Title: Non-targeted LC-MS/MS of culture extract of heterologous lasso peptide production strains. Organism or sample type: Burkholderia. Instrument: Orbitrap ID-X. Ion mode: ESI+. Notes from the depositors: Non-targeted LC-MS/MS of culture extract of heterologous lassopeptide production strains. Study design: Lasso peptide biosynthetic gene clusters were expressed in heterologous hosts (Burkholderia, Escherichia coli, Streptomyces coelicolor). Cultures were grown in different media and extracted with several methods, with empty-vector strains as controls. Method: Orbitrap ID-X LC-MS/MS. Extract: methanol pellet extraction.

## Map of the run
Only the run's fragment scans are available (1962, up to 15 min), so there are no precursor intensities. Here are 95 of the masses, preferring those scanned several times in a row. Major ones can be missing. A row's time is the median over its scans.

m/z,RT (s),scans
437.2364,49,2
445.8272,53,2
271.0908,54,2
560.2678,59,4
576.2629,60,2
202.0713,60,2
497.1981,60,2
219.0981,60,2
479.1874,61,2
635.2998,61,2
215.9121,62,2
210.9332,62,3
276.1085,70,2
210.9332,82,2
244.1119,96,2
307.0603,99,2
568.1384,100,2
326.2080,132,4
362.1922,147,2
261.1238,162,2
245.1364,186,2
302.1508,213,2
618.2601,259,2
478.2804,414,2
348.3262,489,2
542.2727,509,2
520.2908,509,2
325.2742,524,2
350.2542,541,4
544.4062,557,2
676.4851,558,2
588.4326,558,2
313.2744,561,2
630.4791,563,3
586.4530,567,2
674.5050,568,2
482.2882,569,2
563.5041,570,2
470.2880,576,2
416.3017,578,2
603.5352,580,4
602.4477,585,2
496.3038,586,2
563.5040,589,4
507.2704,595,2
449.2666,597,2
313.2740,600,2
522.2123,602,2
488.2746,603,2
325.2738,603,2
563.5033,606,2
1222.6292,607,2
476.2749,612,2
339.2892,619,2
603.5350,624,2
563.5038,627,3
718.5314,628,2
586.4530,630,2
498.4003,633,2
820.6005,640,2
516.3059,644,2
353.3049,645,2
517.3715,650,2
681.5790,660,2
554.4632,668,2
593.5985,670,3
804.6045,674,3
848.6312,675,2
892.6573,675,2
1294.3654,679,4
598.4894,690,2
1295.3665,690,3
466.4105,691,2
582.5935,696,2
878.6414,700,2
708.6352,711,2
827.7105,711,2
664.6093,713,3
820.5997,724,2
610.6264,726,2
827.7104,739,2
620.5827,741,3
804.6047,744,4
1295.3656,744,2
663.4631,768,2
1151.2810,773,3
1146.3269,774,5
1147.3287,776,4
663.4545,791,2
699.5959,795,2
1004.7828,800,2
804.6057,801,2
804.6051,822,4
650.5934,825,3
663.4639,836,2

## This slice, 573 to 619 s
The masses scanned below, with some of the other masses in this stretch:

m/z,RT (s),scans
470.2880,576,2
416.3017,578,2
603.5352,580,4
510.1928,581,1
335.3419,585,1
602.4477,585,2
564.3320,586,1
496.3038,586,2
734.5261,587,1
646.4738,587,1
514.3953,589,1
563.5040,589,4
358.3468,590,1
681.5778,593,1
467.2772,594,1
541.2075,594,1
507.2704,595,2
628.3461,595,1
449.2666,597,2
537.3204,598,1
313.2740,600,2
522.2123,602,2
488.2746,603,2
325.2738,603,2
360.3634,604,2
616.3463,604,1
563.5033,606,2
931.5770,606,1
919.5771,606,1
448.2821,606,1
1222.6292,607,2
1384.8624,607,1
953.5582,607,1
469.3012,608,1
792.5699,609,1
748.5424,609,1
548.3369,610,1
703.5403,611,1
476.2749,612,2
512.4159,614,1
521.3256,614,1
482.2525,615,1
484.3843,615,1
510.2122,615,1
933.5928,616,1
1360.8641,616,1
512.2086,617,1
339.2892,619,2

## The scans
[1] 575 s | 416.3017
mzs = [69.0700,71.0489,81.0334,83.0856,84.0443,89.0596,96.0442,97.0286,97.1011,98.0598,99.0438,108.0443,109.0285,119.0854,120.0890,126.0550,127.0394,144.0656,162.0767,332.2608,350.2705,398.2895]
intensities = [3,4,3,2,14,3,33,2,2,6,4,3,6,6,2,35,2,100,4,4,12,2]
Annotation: Tentative composition C22H42NO6+. Confidence 0.66.
Peak formulas, by exact mass: 84.0443 C4H6NO+ | 96.0442 C5H6NO+ | 98.0598 C5H8NO+ | 109.0285 C6H5O2+ | 119.0854 C9H11+ | 126.0550 C6H8NO2+ | 144.0656 C6H10NO3+

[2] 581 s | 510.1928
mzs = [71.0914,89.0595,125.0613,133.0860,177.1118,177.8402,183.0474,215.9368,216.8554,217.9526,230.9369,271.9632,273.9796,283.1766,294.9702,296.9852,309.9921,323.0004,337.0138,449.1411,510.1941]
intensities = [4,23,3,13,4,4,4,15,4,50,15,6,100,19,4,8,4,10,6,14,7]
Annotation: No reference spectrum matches. No formula scored well. By mass alone: 89.0595 C4H9O2+.

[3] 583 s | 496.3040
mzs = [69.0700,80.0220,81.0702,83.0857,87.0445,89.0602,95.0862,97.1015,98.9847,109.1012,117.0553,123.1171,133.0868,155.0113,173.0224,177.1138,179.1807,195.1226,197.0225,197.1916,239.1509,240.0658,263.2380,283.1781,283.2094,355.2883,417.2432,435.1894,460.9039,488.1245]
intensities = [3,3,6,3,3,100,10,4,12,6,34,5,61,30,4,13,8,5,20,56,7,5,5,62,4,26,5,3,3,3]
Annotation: Tentative composition C23H47NO8P+. Confidence 0.58.
Peak formulas, by exact mass: 81.0702 C6H9+ | 89.0602 C4H9O2+ | 95.0862 C7H11+ | 97.1015 C7H13+ | 98.9847 H4O4P+ | 109.1012 C8H13+ | 117.0553 C5H9O3+ | 123.1171 C9H15+ | 155.0113 C3H8O5P+ | 177.1138 C11H15NO+• | 195.1226 C8H19O5+ | 283.1781 C15H25NO4+•

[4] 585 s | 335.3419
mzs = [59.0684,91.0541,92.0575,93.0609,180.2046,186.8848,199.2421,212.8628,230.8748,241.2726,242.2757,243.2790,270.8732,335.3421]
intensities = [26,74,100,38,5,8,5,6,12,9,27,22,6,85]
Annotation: Tentative composition C22H43N2+. Another ion of the same compound would help confirm this. Much of the strong signal is not assigned to this ion.

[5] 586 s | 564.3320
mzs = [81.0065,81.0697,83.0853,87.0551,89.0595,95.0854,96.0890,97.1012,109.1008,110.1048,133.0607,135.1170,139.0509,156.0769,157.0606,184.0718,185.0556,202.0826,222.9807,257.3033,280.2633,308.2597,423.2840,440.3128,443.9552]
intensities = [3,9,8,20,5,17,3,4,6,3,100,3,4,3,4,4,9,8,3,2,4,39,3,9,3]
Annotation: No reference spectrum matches. No formula scored well. By mass alone: 109.1008 C8H13+, 95.0854 C7H11+, 87.0551 C3H7N2O+, 83.0853 C6H11+, 81.0697 C6H9+.

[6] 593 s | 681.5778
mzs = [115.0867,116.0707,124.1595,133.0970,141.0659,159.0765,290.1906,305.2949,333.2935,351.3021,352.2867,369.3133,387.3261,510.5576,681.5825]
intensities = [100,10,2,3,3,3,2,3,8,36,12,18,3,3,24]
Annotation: [M+H]+ of C40H76N2O6; a weak lead is CCCCCCCCCCCCCC(CC(=O)NC(CCCN)C(=O)O)OC(=O)CC(O)CCCCCCCC1CC1CCCCCC or something close to it. Confidence 0.52.
Peak formulas, by exact mass: 115.0867 C5H11N2O+ | 116.0707 C5H10NO2+ | 352.2867 C24H36N2+• | 681.5825 precursor

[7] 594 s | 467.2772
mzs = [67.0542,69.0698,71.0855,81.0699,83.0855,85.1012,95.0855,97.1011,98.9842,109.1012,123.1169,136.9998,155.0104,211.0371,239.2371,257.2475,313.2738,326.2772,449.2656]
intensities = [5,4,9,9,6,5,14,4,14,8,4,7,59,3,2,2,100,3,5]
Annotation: Tentative composition C22H44O8P+. Confidence 0.68. Likely class: Glycerophospholipids.
Peak formulas, by exact mass: 67.0542 C5H7+ | 71.0855 C5H11+ | 81.0699 C6H9+ | 83.0855 C6H11+ | 85.1012 C6H13+ | 95.0855 C7H11+ | 98.9842 H4O4P+ | 109.1012 C8H13+ | 136.9998 C3H6O4P+ | 155.0104 C3H8O5P+ | 313.2738 C19H37O3+ | 449.2656 C22H42O7P+ (loss of H2O)

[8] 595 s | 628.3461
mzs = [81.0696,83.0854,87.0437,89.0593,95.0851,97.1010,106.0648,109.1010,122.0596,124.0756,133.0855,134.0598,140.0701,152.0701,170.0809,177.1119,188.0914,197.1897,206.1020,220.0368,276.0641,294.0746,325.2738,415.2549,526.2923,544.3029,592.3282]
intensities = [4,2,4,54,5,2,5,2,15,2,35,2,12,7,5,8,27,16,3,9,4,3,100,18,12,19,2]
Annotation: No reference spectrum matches. Candidate ion formulas, none certain: C28H55NO12P+ 0.32; C33H51NNaO9+ 0.08. By mass alone: 170.0809 C8H12NO3+, 106.0648 C7H8N+, 89.0593 C4H9O2+.

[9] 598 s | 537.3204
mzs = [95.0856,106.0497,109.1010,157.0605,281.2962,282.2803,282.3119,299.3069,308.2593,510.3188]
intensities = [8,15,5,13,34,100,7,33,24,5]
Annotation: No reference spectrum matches. No formula scored well. By mass alone: 157.0605 C6H9N2O3+, 106.0497 C3H8NO3+, 95.0856 C7H11+.

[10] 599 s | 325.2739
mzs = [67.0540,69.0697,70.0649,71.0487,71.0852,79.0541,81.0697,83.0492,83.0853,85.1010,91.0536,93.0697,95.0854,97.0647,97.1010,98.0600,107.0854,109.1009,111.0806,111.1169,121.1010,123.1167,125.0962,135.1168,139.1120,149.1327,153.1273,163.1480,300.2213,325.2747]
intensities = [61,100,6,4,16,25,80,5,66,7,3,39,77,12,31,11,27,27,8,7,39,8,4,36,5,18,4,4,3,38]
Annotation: C20H37O3+; most likely C20H38O4 as [M+H-H2O]+. No structure assigned. Confidence 0.89.
Peak formulas, by exact mass: 67.0540 C5H7+ | 69.0697 C5H9+ | 71.0852 C5H11+ | 79.0541 C6H7+ | 81.0697 C6H9+ | 83.0492 C5H7O+ | 83.0853 C6H11+ | 85.1010 C6H13+ | 93.0697 C7H9+ | 95.0854 C7H11+ | 97.0647 C6H9O+ | 97.1010 C7H13+ | 107.0854 C8H11+ | 109.1009 C8H13+ | 111.0806 C7H11O+ | 111.1169 C8H15+ | 121.1010 C9H13+ | 123.1167 C9H15+ | 135.1168 C10H15+ | 139.1120 C9H15O+ | 149.1327 C11H17+ | 163.1480 C12H19+ | 325.2747 precursor

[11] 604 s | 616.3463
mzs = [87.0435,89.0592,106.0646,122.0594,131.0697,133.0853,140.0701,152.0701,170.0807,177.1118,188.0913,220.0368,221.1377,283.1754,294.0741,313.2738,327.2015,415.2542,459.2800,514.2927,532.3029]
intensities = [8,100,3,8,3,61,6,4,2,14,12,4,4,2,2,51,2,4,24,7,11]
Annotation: C27H55NO12P+; most likely C27H54NO12P as [M+H]+. No structure assigned. Confidence 0.77.
Peak formulas, by exact mass: 87.0435 C4H7O2+ | 89.0592 C4H9O2+ | 122.0594 C7H8NO+ | 140.0701 C7H10NO2+ | 152.0701 C8H10NO2+ | 177.1118 C8H17O4+ | 188.0913 C8H14NO4+ | 220.0368 C7H11NO5P+ | 313.2738 C19H37O3+ | 514.2927 C26H45NO7P+ | 532.3029 C26H47NO8P+
Possible structures for C27H54NO12P [M+H]+ (probability): CCCCCCCCCCCCCCCC(=O)OCC(O)COP(=O)(O)OCCNCC1(O)OCC(O)C(O)C1O 0.12 | something else 0.88

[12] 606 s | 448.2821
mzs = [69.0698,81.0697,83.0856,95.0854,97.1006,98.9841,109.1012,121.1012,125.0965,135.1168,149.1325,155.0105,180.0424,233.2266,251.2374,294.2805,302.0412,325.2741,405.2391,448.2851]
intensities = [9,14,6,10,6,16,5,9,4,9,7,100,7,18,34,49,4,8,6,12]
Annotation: Tentative composition C22H43NO6P+. Another ion of the same compound would help confirm this. Confidence 0.62.
Peak formulas, by exact mass: 69.0698 C5H9+ | 81.0697 C6H9+ | 83.0856 C6H11+ | 95.0854 C7H11+ | 97.1006 C7H13+ | 98.9841 H4O4P+ | 109.1012 C8H13+ | 121.1012 C9H13+ | 135.1168 C10H15+ | 149.1325 C11H17+ | 155.0105 C3H8O5P+ | 180.0424 C5H11NO4P+ | 233.2266 C17H29+ | 251.2374 C17H31O+ | 325.2741 C20H37O3+ | 405.2391 C20H38O6P+ (loss of C2H5N) | 448.2851 precursor

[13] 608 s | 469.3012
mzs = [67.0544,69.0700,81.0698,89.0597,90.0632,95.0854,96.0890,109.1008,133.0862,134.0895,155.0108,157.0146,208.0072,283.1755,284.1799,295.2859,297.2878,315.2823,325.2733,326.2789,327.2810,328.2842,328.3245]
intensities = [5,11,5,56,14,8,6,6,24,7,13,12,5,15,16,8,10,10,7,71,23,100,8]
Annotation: Tentative composition C22H45O10+. Possibly formed in the source.

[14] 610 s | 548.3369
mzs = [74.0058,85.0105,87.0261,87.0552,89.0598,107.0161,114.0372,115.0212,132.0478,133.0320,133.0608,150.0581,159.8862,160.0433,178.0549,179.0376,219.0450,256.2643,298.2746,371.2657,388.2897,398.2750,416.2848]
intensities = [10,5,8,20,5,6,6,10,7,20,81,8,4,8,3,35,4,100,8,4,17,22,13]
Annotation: Tentative composition C26H50N3O7S+. Confidence 0.77.
Peak formulas, by exact mass: 74.0058 C2H4NS+ | 85.0105 C4H5S+ | 87.0261 C4H7S+ | 87.0552 C3H7N2O+ | 107.0161 C3H7O2S+ | 114.0372 C5H8NS+ | 115.0212 C5H7OS+ | 132.0478 C5H10NOS+ | 133.0320 C5H9O2S+ | 133.0608 C4H9N2O3+ | 150.0581 C5H12NO2S+ | 160.0433 C6H10NO2S+ | 179.0376 C6H11O4S+ | 256.2643 C16H34NO+ | 298.2746 C18H36NO2+ | 388.2897 C24H40N2S+• | 398.2750 C25H38N2S+• | 416.2848 C25H40N2OS+•

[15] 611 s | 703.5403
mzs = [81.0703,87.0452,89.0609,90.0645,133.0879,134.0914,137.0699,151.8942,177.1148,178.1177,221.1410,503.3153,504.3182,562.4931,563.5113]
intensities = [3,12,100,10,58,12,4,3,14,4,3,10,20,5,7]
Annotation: Tentative composition C35H76NO12+. What was isolated is the M+1 isotope of that ion.

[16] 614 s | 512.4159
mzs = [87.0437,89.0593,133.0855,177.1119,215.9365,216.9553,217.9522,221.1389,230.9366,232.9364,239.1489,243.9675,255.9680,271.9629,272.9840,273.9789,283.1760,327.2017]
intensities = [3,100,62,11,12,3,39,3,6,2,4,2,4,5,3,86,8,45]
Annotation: C26H58NO8+; most likely C26H54O8 as [M+NH4]+. No structure assigned. Confidence 0.89.
Peak formulas, by exact mass: 89.0593 C4H9O2+ | 177.1119 C8H17O4+ | 239.1489 C10H23O6+ | 283.1760 C12H27O7+ | 327.2017 C14H31O8+

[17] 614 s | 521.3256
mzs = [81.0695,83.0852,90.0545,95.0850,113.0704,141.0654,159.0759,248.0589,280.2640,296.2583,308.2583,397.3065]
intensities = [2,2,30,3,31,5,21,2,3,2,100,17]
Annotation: C25H49N2O7S+; most likely C25H48N2O7S as [M+H]+. No structure assigned. A better scan would help confirm this. Confidence 0.72.
Peak formulas, by exact mass: 90.0545 C3H8NO2+ | 113.0704 C5H9N2O+ | 141.0654 C6H9N2O2+ | 159.0759 C6H11N2O3+ | 308.2583 C19H34NO2+ | 397.3065 C22H41N2O4+
Possible structures for C25H48N2O7S [M+H]+ (probability): CCCCCCCCCCCCCCCC(=O)NC(CSCC(O)CO)C(=O)NC(CO)C(=O)O 0.34 | CCCCCCCCCCCCCCCC(=O)OC(CO)CSCC(N)C(=O)NC(CO)C(=O)O 0.05 | CCCCCCCCCCCCCCCC(=O)OCC(O)CSCC(N)C(=O)NC(CO)C(=O)O 0.05 | something else 0.56

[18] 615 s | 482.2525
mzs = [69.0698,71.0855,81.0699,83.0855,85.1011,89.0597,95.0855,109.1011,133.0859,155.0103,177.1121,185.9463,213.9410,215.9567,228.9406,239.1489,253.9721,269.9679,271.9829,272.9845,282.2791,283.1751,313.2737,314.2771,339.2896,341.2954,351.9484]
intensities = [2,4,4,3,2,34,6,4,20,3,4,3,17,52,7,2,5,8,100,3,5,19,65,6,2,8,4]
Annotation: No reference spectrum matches. No formula scored well. By mass alone: 95.0855 C7H11+, 89.0597 C4H9O2+.

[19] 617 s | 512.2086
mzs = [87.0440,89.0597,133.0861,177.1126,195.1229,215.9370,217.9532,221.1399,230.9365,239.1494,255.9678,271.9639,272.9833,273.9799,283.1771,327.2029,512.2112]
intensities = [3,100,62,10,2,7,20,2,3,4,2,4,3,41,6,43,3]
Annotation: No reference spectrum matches. No formula scored well. By mass alone: 89.0597 C4H9O2+.

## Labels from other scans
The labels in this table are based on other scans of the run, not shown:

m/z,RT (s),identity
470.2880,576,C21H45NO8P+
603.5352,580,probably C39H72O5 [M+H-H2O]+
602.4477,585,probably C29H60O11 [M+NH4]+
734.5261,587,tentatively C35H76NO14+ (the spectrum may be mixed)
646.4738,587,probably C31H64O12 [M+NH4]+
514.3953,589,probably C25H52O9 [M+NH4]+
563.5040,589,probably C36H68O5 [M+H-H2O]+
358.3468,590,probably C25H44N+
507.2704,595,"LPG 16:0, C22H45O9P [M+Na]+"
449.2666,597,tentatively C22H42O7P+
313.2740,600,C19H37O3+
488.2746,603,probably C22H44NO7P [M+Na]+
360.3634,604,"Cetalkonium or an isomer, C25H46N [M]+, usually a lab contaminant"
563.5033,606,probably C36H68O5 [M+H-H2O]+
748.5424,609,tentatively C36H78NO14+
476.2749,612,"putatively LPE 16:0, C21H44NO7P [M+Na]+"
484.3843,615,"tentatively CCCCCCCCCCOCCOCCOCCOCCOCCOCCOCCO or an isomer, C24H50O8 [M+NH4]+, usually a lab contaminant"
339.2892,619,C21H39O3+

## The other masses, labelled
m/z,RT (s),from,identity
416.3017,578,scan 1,tentatively C22H42NO6+
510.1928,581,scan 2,unknown
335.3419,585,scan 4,tentatively C22H43N2+ (the spectrum may be mixed)
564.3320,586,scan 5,unknown
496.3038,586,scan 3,tentatively C23H47NO8P+
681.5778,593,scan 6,"tentatively CCCCCCCCCCCCCC(CC(=O)NC(CCCN)C(=O)O)OC(=O)CC(O)CCCCCCCC1CC1CCCCCC or an isomer, C40H76N2O6 [M+H]+"
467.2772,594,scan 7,tentatively C22H44O8P+
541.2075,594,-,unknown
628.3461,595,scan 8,unknown
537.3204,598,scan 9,unknown
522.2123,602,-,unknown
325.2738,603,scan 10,probably C20H38O4 [M+H-H2O]+
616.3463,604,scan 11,probably C27H54NO12P [M+H]+
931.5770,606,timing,probably [2M+H]+ of the molecule that gives 488.2746 (C22H44NO7P)
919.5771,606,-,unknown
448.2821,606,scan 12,tentatively C22H43NO6P+
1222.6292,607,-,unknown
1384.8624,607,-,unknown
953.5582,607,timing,probably [2M+Na]+ of the molecule that gives 488.2746 (C22H44NO7P)
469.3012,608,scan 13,tentatively C22H45O10+
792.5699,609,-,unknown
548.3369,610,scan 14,tentatively C26H50N3O7S+
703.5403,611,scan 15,perhaps an isotope peak of C35H76NO12+
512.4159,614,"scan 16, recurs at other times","probably C26H54O8 [M+NH4]+ (perhaps background, or a peak's tail)"
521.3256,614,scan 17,probably C25H48N2O7S [M+H]+
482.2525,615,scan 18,unknown
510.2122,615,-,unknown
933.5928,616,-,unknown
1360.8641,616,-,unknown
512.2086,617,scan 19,unknown

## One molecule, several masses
- At 603 s, 3 masses probably come from one molecule, C22H44NO7P: 488.2746 [M+Na]+, 931.5770 [2M+H]+ and 953.5582 [2M+Na]+.